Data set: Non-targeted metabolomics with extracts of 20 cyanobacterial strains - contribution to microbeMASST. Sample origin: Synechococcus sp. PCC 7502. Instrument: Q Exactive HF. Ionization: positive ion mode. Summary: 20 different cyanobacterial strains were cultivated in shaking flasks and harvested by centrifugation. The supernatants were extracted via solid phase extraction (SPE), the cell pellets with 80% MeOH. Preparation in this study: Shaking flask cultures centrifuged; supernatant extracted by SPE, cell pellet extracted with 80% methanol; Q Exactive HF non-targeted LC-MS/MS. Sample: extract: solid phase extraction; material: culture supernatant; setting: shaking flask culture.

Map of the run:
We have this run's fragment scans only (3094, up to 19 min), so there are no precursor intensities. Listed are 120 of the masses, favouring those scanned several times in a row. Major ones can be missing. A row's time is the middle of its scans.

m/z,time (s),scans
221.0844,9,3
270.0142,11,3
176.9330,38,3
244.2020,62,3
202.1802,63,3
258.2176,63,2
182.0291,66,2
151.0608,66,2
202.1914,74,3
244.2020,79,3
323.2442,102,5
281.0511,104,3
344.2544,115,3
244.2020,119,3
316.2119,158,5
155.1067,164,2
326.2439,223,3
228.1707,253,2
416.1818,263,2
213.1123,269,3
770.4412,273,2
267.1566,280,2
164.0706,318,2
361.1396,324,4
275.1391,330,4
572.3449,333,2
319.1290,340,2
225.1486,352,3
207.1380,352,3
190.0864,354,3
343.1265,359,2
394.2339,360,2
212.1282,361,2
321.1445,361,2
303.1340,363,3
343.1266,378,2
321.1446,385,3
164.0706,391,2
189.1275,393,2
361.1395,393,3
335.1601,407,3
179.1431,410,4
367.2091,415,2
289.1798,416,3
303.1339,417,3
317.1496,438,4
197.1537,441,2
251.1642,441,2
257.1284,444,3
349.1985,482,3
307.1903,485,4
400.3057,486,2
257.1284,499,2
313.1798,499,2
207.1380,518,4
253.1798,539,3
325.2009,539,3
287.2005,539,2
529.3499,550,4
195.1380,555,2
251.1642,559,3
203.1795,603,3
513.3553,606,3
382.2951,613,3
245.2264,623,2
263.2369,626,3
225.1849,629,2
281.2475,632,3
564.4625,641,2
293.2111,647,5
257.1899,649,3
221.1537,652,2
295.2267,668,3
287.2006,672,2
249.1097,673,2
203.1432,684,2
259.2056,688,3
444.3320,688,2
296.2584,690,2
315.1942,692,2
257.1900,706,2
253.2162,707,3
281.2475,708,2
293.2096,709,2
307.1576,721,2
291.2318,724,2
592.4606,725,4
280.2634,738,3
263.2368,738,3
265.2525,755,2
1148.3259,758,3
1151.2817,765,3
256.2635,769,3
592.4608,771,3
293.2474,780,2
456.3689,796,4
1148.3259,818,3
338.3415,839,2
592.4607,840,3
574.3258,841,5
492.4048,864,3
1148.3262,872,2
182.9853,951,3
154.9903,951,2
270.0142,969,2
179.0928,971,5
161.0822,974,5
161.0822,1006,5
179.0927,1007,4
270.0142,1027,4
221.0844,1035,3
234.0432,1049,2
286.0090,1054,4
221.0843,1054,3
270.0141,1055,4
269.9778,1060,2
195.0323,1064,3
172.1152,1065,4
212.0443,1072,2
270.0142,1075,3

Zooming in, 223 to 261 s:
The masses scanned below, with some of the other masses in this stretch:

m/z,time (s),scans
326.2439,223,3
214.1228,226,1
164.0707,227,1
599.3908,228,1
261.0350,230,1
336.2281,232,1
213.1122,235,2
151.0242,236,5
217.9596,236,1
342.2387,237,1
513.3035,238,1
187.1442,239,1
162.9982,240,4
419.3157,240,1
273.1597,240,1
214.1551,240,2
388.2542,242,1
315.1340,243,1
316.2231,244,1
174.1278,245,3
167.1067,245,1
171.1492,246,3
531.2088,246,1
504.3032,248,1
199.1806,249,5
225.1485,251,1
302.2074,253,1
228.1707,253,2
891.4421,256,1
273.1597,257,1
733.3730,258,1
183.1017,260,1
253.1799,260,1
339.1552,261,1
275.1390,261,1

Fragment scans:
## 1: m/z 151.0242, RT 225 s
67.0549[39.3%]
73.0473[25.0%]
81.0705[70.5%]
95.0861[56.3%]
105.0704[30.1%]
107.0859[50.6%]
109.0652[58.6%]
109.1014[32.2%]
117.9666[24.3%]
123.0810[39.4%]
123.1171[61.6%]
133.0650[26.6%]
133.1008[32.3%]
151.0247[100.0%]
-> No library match. No confident formula.

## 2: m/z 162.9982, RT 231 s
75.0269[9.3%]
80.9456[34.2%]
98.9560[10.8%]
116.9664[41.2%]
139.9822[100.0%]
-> Reads as inorganic or metal-containing ion.

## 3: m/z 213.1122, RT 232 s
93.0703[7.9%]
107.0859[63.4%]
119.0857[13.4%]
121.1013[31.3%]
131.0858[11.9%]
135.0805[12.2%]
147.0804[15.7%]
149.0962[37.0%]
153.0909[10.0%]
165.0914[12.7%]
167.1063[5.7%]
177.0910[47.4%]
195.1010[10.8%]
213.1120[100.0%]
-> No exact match. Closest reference: Alyxialactone, CC1C(O)CC2C(CO)C(=O)OCC12 ([M+H]+ 201.1121), shifted by +12.0000 (+C). Formula C11H16O4, [M+H]+. The scaffold is a hypothesis.
Peaks: m/z 93.0703 C7H9+; m/z 107.0859 C8H11+; m/z 119.0857 C9H11+ (loss of C2H6O4); m/z 121.1013 C9H13+ (loss of C2H4O4); m/z 131.0858 C10H11+; m/z 135.0805 C9H11O+ (loss of C2H6O3); m/z 147.0804 C10H11O+; m/z 149.0962 C10H13O+ (loss of CH2O2 + H2O); m/z 153.0909 C9H13O2+ (loss of C2H4O2); m/z 165.0914 C10H13O2+ (loss of CH4O2); m/z 177.0910 C11H13O2+ (loss of 2 H2O); m/z 213.1120 C11H17O4+ (precursor)

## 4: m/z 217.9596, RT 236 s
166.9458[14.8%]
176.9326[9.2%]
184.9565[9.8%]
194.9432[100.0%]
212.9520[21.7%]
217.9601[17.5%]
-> Reads as inorganic or metal-containing ion.

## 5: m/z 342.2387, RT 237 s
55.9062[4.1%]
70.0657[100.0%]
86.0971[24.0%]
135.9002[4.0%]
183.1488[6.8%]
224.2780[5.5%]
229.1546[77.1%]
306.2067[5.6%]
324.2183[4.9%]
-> diprotin A, CCC(C)C(N)C(=O)N1CCCC1C(=O)NC(C(=O)O)C(C)CC or a close isomer (C17H31N3O4, [M+H]+). Likely class: Carboxylic acids and derivatives.
Possible structures for C17H31N3O4 [M+H]+ (probability): diprotin A, CCC(C)C(N)C(=O)N1CCCC1C(=O)NC(C(=O)O)C(C)CC (15%); Leu-Pro-Ile, CCC(C)C(NC(=O)C1CCCN1C(=O)C(N)CC(C)C)C(=O)O (4%); Ile-Pro-Leu, CCC(C)C(N)C(=O)N1CCCC1C(=O)NC(CC(C)C)C(=O)O (4%); other (77%)
Peaks: m/z 70.0657 C4H8N+; m/z 86.0971 C5H12N+; m/z 183.1488 C10H19N2O+; m/z 229.1546 C11H21N2O3+

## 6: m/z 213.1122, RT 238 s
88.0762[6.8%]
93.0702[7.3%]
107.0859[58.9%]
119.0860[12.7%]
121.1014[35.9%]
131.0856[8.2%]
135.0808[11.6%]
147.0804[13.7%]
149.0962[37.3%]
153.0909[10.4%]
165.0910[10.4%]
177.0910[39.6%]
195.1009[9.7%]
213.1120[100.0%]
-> C11H17O4+; most likely C11H16O4 as [M+H]+. No structure assigned.
Peaks: m/z 93.0702 C7H9+; m/z 107.0859 C8H11+; m/z 119.0860 C9H11+ (loss of C2H6O4); m/z 121.1014 C9H13+ (loss of C2H4O4); m/z 131.0856 C10H11+; m/z 135.0808 C9H11O+ (loss of C2H6O3); m/z 147.0804 C10H11O+; m/z 149.0962 C10H13O+ (loss of CH2O2 + H2O); m/z 153.0909 C9H13O2+ (loss of C2H4O2); m/z 165.0910 C10H13O2+ (loss of CH4O2); m/z 177.0910 C11H13O2+ (loss of 2 H2O); m/z 213.1120 C11H17O4+ (precursor)

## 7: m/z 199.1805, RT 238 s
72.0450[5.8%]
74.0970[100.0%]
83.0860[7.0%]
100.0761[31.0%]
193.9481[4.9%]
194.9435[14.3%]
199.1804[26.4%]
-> C11H23N2O+; most likely C11H22N2O as [M+H]+. No structure assigned. Likely class: Organic carbonic acids and derivatives.
Possible structures for C11H22N2O [M+H]+ (probability): 3-cyclohexyl-1,1-diethylurea, CCN(CC)C(=O)NC1CCCCC1 (20%); other (80%)
Peaks: m/z 72.0450 C3H6NO+; m/z 74.0970 C4H12N+; m/z 83.0860 C6H11+; m/z 100.0761 C5H10NO+ (loss of C6H13N); m/z 199.1804 C11H23N2O+ (precursor)

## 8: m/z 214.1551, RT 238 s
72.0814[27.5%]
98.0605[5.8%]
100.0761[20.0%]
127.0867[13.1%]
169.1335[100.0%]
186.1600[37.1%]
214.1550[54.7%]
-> Tentative composition C10H20N3O2+.
Possible structures for C10H19N3O2 [M+H]+ (probability): O=CNCCCCNC(=O)C1CCCN1 (in silico) (11%); NCCCCNC(=O)C1CCCN1C=O (in silico) (3%); other (86%)
Peaks: m/z 72.0814 C4H10N+; m/z 98.0605 C5H8NO+; m/z 100.0761 C5H10NO+; m/z 127.0867 C6H11N2O+ (loss of C4H9NO); m/z 169.1335 C9H17N2O+ (loss of CH3NO); m/z 186.1600 C9H20N3O+ (loss of CO); m/z 214.1550 C10H20N3O2+ (precursor)

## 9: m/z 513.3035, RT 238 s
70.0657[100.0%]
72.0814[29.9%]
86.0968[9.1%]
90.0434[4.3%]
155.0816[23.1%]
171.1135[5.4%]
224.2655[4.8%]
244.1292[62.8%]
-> The ion is C23H41N6O7+.
Peaks: m/z 70.0657 C4H8N+; m/z 72.0814 C4H10N+; m/z 86.0968 C5H12N+; m/z 155.0816 C7H11N2O2+; m/z 171.1135 C8H15N2O2+; m/z 244.1292 C10H18N3O4+

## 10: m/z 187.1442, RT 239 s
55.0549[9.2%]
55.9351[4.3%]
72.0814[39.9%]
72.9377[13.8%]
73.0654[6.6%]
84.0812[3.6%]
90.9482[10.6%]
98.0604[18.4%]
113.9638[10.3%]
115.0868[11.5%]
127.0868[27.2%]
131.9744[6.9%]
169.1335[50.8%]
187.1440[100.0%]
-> C9H19N2O2+; most likely C9H18N2O2 as [M+H]+. No structure assigned.
Peaks: m/z 55.0549 C4H7+; m/z 72.0814 C4H10N+; m/z 73.0654 C4H9O+; m/z 84.0812 C5H10N+; m/z 98.0604 C5H8NO+ (loss of C4H11NO); m/z 115.0868 C5H11N2O+ (loss of C4H8O); m/z 127.0868 C6H11N2O+ (loss of C3H8O); m/z 169.1335 C9H17N2O+ (loss of H2O); m/z 187.1440 C9H19N2O2+ (precursor)

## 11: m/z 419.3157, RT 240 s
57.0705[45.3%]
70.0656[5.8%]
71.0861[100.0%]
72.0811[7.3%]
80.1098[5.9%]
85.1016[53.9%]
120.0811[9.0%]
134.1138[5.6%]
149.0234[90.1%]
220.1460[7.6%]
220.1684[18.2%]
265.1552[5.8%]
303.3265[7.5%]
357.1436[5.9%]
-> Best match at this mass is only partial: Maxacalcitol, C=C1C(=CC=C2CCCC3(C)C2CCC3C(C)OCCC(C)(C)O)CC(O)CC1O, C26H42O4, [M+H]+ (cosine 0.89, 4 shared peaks). Ranked ion formulas (unconfirmed): C26H43O4+ 0.86. If right, neutral C26H42O4, [M+H]+. Under C26H43O4+: peaks explained: 149.0234 C8H5O3+, 85.1016 C6H13+, 71.0861 C5H11+, 57.0705 C4H9+.

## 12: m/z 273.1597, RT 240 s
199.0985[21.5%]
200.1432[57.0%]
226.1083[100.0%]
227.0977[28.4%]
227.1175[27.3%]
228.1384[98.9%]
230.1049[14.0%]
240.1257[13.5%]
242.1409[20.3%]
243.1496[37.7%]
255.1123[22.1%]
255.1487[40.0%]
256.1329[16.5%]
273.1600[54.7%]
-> The ion is C16H21N2O2+.

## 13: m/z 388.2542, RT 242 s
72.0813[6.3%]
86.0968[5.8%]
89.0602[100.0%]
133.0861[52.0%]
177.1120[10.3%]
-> Best structure, with high confidence: Octaethylene glycol, OCCOCCOCCOCCOCCOCCOCCOCCO (C16H34O9, [M+NH4]+). Likely class: Organooxygen compounds.
Possible structures for C16H34O9 [M+NH4]+ (probability): Octaethylene glycol, OCCOCCOCCOCCOCCOCCOCCOCCO (91%); other (9%)
Peaks: m/z 89.0602 C4H9O2+ (piece *CCOCCO); m/z 133.0861 C6H13O3+ (piece *CCOCCOCCO); m/z 177.1120 C8H17O4+ (piece *CCOCCOCCOCCO)

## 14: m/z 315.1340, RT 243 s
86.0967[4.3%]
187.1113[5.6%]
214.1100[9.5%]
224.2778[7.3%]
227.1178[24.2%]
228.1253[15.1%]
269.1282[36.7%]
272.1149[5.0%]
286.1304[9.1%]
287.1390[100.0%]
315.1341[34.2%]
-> C17H19N2O4+; most likely C17H18N2O4 as [M+H]+. No structure assigned.
Possible structures for C17H18N2O4 [M+H]+ (probability): C=CC1=C(C)C(=O)NC1=Cc1[nH]c(C=O)c(CCC(=O)O)c1C (14%); C=CC1=C(C)C(=Cc2[nH]c(C=O)c(CCC(=O)O)c2C)NC1=O (6%); other (80%)
Peaks: m/z 86.0967 C5H12N+; m/z 227.1178 C14H15N2O+ (loss of C3H4O3); m/z 287.1390 C16H19N2O3+ (loss of CO); m/z 315.1341 C17H19N2O4+ (precursor)

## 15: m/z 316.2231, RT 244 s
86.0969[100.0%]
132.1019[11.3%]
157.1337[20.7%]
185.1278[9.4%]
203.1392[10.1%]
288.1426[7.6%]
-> C15H30N3O4+; most likely C15H29N3O4 as [M+H]+. No structure assigned.
Possible structures for C15H29N3O4 [M+H]+ (probability): Leu-Ala-Leu, CC(C)CC(N)C(=O)NC(C)C(=O)NC(CC(C)C)C(=O)O (13%); other (87%)
Peaks: m/z 86.0969 C5H12N+; m/z 132.1019 C6H14NO2+; m/z 157.1337 C8H17N2O+; m/z 203.1392 C9H19N2O3+

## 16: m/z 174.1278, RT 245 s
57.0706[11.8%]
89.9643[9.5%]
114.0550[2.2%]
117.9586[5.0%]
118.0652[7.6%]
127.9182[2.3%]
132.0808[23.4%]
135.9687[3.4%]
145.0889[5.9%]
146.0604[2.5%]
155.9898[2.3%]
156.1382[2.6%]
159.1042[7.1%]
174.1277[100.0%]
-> [M+H]+ of C12H15N; best candidate, uncertain: 2,2,4-Trimethyl-1,2-dihydroquinoline, CC1=CC(C)(C)Nc2ccccc21.
Possible structures for C12H15N [M+H]+ (probability): 2,2,4-Trimethyl-1,2-dihydroquinoline, CC1=CC(C)(C)Nc2ccccc21 (59%); 3-tert-butyl-1H-indole, CC(C)(C)c1c[nH]c2ccccc12 (6%); 2-tert-butyl-3H-indole, CC(C)(C)C1=Nc2ccccc2C1 (4%); other (31%)
Peaks: m/z 57.0706 C4H9+; m/z 118.0652 C8H8N+ (loss of C4H8); m/z 132.0808 C9H10N+ (loss of C3H6); m/z 145.0889 C10H11N+•; m/z 159.1042 C11H13N+•; m/z 174.1277 C12H16N+ (precursor)

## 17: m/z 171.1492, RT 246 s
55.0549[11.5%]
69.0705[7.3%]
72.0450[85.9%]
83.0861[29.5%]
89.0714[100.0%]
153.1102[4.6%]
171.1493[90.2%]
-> The ion is C9H19N2O+. Possibly formed in the source.
Peaks: m/z 55.0549 C4H7+; m/z 69.0705 C5H9+; m/z 72.0450 C3H6NO+ (loss of C6H13N); m/z 83.0861 C6H11+ (loss of C3H8N2O); m/z 89.0714 C3H9N2O+ (loss of C6H10); m/z 171.1493 C9H19N2O+ (precursor)

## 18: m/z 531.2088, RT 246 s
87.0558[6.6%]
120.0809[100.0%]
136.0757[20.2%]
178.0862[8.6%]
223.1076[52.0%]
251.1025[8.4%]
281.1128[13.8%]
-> The ion is C25H31N4O9+. Likely class: Polypeptides.
Peaks: m/z 87.0558 C3H7N2O+; m/z 120.0809 C8H10N+; m/z 136.0757 C8H10NO+; m/z 178.0862 C10H12NO2+; m/z 223.1076 C11H15N2O3+; m/z 251.1025 C12H15N2O4+

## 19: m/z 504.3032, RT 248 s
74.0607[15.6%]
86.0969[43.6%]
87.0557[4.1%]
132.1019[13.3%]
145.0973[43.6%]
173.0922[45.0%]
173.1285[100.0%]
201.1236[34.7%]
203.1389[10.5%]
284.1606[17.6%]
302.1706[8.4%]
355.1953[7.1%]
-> C22H42N5O8+; most likely C22H41N5O8 as [M+H]+. No structure assigned. Likely class: Carboxylic acids and derivatives.
Possible structures for C22H41N5O8 [M+H]+ (probability): CCC(C)C(NC(=O)C(NC(=O)C(C)NC(=O)C(NC(=O)C(N)CO)C(C)CC)C(C)O)C(=O)O (38%); CCC(C)C(NC(=O)C(N)CO)C(=O)NC(C)C(=O)NC(C(=O)NC(CC(C)C)C(=O)O)C(C)O (in silico) (4%); other (58%)
Peaks: m/z 74.0607 C3H8NO+; m/z 86.0969 C5H12N+; m/z 87.0557 C3H7N2O+; m/z 132.1019 C6H14NO2+; m/z 145.0973 C6H13N2O2+; m/z 173.0922 C7H13N2O3+; m/z 173.1285 C8H17N2O2+; m/z 201.1236 C9H17N2O3+; m/z 203.1389 C9H19N2O3+; m/z 284.1606 C13H22N3O4+

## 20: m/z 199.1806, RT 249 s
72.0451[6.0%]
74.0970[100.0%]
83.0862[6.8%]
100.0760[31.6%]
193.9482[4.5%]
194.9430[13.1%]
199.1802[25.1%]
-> C11H23N2O+; most likely C11H22N2O as [M+H]+. No structure assigned. Likely class: Organic carbonic acids and derivatives.
Possible structures for C11H22N2O [M+H]+ (probability): 3-cyclohexyl-1,1-diethylurea, CCN(CC)C(=O)NC1CCCCC1 (20%); other (80%)
Peaks: m/z 72.0451 C3H6NO+; m/z 74.0970 C4H12N+; m/z 83.0862 C6H11+; m/z 100.0760 C5H10NO+ (loss of C6H13N); m/z 199.1802 C11H23N2O+ (precursor)

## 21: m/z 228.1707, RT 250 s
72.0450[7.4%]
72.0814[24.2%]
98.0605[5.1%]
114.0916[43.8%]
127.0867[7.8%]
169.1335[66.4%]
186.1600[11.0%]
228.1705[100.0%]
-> C11H22N3O2+; most likely C11H21N3O2 as [M+H]+. No structure assigned.
Peaks: m/z 72.0450 C3H6NO+; m/z 72.0814 C4H10N+; m/z 98.0605 C5H8NO+; m/z 114.0916 C6H12NO+; m/z 127.0867 C6H11N2O+; m/z 169.1335 C9H17N2O+ (loss of C2H5NO); m/z 186.1600 C9H20N3O+ (loss of C2H2O); m/z 228.1705 C11H22N3O2+ (precursor)

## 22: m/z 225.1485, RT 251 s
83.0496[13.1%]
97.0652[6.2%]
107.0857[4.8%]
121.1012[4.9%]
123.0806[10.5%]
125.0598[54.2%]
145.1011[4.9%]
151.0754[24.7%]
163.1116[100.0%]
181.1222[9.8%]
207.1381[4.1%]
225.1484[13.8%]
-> C13H21O3+; most likely C13H20O3 as [M+H]+. No structure assigned.
Peaks: m/z 83.0496 C5H7O+; m/z 97.0652 C6H9O+; m/z 107.0857 C8H11+; m/z 121.1012 C9H13+; m/z 123.0806 C8H11O+; m/z 125.0598 C7H9O2+; m/z 145.1011 C11H13+; m/z 151.0754 C9H11O2+ (loss of C4H10O); m/z 163.1116 C11H15O+ (loss of C2H6O2); m/z 181.1222 C11H17O2+ (loss of C2H4O); m/z 207.1381 C13H19O2+ (loss of H2O); m/z 225.1484 C13H21O3+ (precursor)

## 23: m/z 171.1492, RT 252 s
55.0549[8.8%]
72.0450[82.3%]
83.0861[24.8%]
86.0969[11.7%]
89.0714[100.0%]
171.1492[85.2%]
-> C9H19N2O+; most likely C9H18N2O as [M+H]+. No structure assigned.
Possible structures for C9H18N2O [M+H]+ (probability): 3-Cyclohexyl-1,1-dimethylurea, CN(C)C(=O)NC1CCCCC1 (28%); other (72%)
Peaks: m/z 55.0549 C4H7+; m/z 72.0450 C3H6NO+ (loss of C6H13N); m/z 83.0861 C6H11+ (loss of C3H8N2O); m/z 86.0969 C5H12N+ (loss of C4H7NO); m/z 89.0714 C3H9N2O+ (loss of C6H10); m/z 171.1492 C9H19N2O+ (precursor)

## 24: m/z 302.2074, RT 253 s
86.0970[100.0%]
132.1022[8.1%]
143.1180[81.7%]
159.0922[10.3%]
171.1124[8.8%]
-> C14H28N3O4+; most likely C14H27N3O4 as [M+H]+. No structure assigned.
Possible structures for C14H27N3O4 [M+H]+ (probability): CC(C)CC(N)C(=O)NCC(=O)NC(CC(C)C)C(=O)O (13%); Leu-Gly-Ile, CCC(C)C(NC(=O)CNC(=O)C(N)CC(C)C)C(=O)O (8%); Ile-Gly-Leu, CCC(C)C(N)C(=O)NCC(=O)NC(CC(C)C)C(=O)O (7%); Ile-Gly-Ile, CCC(C)C(N)C(=O)NCC(=O)NC(C(=O)O)C(C)CC (5%); other (67%)
Peaks: m/z 86.0970 C5H12N+; m/z 132.1022 C6H14NO2+; m/z 143.1180 C7H15N2O+; m/z 159.0922 C10H11N2+; m/z 171.1124 C8H15N2O2+

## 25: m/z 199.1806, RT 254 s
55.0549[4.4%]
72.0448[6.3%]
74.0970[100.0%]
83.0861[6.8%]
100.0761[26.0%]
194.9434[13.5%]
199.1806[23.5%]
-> C11H23N2O+; most likely C11H22N2O as [M+H]+. No structure assigned. Likely class: Organic carbonic acids and derivatives.
Possible structures for C11H22N2O [M+H]+ (probability): 3-cyclohexyl-1,1-diethylurea, CCN(CC)C(=O)NC1CCCCC1 (20%); other (80%)
Peaks: m/z 55.0549 C4H7+; m/z 72.0448 C3H6NO+; m/z 74.0970 C4H12N+; m/z 83.0861 C6H11+; m/z 100.0761 C5H10NO+ (loss of C6H13N); m/z 199.1806 C11H23N2O+ (precursor)

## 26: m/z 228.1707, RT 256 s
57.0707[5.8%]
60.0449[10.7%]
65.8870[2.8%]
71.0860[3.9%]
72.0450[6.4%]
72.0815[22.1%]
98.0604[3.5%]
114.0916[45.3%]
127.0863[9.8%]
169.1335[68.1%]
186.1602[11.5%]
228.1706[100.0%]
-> C11H22N3O2+; most likely C11H21N3O2 as [M+H]+. No structure assigned.
Peaks: m/z 57.0707 C4H9+; m/z 60.0449 C2H6NO+; m/z 71.0860 C5H11+; m/z 72.0450 C3H6NO+; m/z 72.0815 C4H10N+; m/z 98.0604 C5H8NO+; m/z 114.0916 C6H12NO+; m/z 127.0863 C6H11N2O+; m/z 169.1335 C9H17N2O+ (loss of C2H5NO); m/z 186.1602 C9H20N3O+ (loss of C2H2O); m/z 228.1706 C11H22N3O2+ (precursor)

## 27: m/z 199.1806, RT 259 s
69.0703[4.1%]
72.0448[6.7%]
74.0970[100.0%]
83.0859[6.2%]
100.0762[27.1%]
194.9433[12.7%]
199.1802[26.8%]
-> C11H23N2O+; most likely C11H22N2O as [M+H]+. No structure assigned. Likely class: Organic carbonic acids and derivatives.
Possible structures for C11H22N2O [M+H]+ (probability): 3-cyclohexyl-1,1-diethylurea, CCN(CC)C(=O)NC1CCCCC1 (20%); other (80%)
Peaks: m/z 69.0703 C5H9+; m/z 72.0448 C3H6NO+; m/z 74.0970 C4H12N+; m/z 83.0859 C6H11+; m/z 100.0762 C5H10NO+ (loss of C6H13N); m/z 199.1802 C11H23N2O+ (precursor)

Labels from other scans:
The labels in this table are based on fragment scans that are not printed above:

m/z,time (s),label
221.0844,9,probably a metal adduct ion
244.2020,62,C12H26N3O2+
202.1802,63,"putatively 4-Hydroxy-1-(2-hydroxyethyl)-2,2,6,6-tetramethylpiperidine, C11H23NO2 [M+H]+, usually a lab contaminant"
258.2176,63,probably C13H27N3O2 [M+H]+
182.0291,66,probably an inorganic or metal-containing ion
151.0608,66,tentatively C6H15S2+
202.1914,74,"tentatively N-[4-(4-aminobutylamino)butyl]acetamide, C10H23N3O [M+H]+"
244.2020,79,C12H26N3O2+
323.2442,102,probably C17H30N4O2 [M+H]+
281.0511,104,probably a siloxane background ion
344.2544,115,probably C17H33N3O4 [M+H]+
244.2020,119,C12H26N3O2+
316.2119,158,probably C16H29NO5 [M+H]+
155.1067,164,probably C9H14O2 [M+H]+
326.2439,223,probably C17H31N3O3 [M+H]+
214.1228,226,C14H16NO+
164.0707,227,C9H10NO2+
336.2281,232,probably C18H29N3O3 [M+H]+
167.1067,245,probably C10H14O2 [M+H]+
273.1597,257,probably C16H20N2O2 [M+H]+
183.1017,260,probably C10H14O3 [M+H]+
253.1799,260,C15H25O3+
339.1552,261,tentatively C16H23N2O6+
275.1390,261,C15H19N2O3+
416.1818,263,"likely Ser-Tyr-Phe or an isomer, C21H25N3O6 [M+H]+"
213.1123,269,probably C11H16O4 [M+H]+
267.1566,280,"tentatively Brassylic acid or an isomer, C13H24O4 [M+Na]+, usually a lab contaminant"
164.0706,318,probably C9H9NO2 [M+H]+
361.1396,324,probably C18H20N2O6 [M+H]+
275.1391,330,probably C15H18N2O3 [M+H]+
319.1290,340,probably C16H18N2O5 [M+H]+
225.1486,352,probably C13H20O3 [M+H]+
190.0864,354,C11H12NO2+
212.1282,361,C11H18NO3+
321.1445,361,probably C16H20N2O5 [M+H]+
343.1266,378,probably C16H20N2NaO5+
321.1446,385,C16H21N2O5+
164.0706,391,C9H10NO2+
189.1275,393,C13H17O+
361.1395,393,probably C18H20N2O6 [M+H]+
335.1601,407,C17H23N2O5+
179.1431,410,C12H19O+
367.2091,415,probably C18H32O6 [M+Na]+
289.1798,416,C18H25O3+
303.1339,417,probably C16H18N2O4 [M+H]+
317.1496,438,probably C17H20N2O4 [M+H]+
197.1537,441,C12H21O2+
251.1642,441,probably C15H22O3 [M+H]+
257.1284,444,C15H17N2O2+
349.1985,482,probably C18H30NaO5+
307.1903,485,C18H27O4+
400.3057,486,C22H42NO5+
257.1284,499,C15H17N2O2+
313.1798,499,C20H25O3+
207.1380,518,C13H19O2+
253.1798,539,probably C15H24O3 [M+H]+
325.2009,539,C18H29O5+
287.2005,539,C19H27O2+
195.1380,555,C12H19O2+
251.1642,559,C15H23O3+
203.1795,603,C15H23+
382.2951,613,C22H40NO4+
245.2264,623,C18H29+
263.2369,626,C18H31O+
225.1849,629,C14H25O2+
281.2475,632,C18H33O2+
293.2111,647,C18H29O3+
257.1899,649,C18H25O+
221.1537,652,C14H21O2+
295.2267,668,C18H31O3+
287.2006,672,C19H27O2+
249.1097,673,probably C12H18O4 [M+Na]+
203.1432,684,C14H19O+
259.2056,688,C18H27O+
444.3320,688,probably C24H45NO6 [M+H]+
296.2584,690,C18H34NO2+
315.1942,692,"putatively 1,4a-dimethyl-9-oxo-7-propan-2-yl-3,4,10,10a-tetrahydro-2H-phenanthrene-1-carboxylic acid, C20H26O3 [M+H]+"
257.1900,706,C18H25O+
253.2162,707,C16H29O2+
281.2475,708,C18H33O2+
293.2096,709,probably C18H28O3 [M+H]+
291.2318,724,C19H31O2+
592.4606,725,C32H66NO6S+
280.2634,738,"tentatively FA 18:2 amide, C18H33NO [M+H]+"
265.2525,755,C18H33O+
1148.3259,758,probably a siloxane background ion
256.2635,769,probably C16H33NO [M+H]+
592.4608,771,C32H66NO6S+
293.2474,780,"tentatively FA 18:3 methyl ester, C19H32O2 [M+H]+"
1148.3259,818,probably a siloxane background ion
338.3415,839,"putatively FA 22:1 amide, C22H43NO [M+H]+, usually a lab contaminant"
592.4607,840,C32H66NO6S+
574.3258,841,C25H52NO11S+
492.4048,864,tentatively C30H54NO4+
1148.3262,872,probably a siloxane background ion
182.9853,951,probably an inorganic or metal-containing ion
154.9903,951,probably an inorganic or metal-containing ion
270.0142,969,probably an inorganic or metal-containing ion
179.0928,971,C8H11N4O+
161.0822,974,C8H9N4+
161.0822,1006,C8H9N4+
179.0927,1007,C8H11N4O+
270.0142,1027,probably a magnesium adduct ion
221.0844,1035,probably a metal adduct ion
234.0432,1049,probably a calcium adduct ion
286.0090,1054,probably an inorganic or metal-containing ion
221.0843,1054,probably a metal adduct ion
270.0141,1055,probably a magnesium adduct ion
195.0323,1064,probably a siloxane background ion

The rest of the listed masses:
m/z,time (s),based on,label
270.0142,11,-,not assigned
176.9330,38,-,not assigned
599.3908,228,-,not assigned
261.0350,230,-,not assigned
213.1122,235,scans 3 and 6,probably C11H16O4 [M+H]+
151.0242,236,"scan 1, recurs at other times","not assigned (perhaps background, or a peak's tail)"
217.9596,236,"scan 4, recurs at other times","probably an inorganic or metal-containing ion (perhaps background, or a peak's tail)"
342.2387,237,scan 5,"diprotin A or an isomer, C17H31N3O4 [M+H]+"
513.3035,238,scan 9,C23H41N6O7+
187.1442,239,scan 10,probably C9H18N2O2 [M+H]+
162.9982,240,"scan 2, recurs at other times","probably an inorganic or metal-containing ion (perhaps background, or a peak's tail)"
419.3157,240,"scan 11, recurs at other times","not assigned (perhaps background, or a peak's tail)"
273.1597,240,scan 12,probably C16H21N2O2+
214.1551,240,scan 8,tentatively C10H20N3O2+
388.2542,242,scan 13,"Octaethylene glycol, C16H34O9 [M+NH4]+, usually a lab contaminant"
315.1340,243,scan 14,probably C17H18N2O4 [M+H]+
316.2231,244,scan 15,probably C15H29N3O4 [M+H]+
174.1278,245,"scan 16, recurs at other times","tentatively 2,2,4-Trimethyl-1,2-dihydroquinoline, C12H15N [M+H]+, usually a lab contaminant (perhaps background, or a peak's tail)"
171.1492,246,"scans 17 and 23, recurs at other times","probably C9H18N2O [M+H]+ (perhaps background, or a peak's tail)"
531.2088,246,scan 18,C25H31N4O9+
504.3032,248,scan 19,probably C22H41N5O8 [M+H]+
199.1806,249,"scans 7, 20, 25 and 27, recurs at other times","probably C11H22N2O [M+H]+ (perhaps background, or a peak's tail)"
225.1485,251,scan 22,probably C13H20O3 [M+H]+
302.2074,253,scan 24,probably C14H27N3O4 [M+H]+
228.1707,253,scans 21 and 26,probably C11H21N3O2 [M+H]+
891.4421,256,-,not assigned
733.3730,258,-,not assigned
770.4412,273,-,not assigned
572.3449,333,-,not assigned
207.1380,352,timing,probably [M+H-H2O]+ of the molecule that gives 225.1486 (C13H20O3)
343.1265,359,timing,probably [M+Na]+ of the molecule that gives 321.1445 (C16H20N2O5)
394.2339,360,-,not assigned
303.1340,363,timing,probably [M+H-H2O]+ of the molecule that gives 321.1445 (C16H20N2O5)
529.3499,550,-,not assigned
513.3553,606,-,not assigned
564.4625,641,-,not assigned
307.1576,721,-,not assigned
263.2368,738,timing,probably [M+H-NH3]+ of the molecule that gives 280.2634 (tentatively FA 18:2 amide)
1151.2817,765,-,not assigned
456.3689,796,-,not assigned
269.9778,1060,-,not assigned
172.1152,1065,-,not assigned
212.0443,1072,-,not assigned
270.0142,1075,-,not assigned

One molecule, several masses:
- At 352 s, 2 masses probably come from one molecule, C13H20O3: 225.1486 [M+H]+ and 207.1380 [M+H-H2O]+.
- At 361 s, 3 masses probably come from one molecule, C16H20N2O5: 321.1445 [M+H]+, 343.1265 [M+Na]+ and 303.1340 [M+H-H2O]+.
- At 738 s, 2 masses probably come from one molecule, tentatively FA 18:2 amide (C18H33NO): 280.2634 [M+H]+ and 263.2368 [M+H-NH3]+.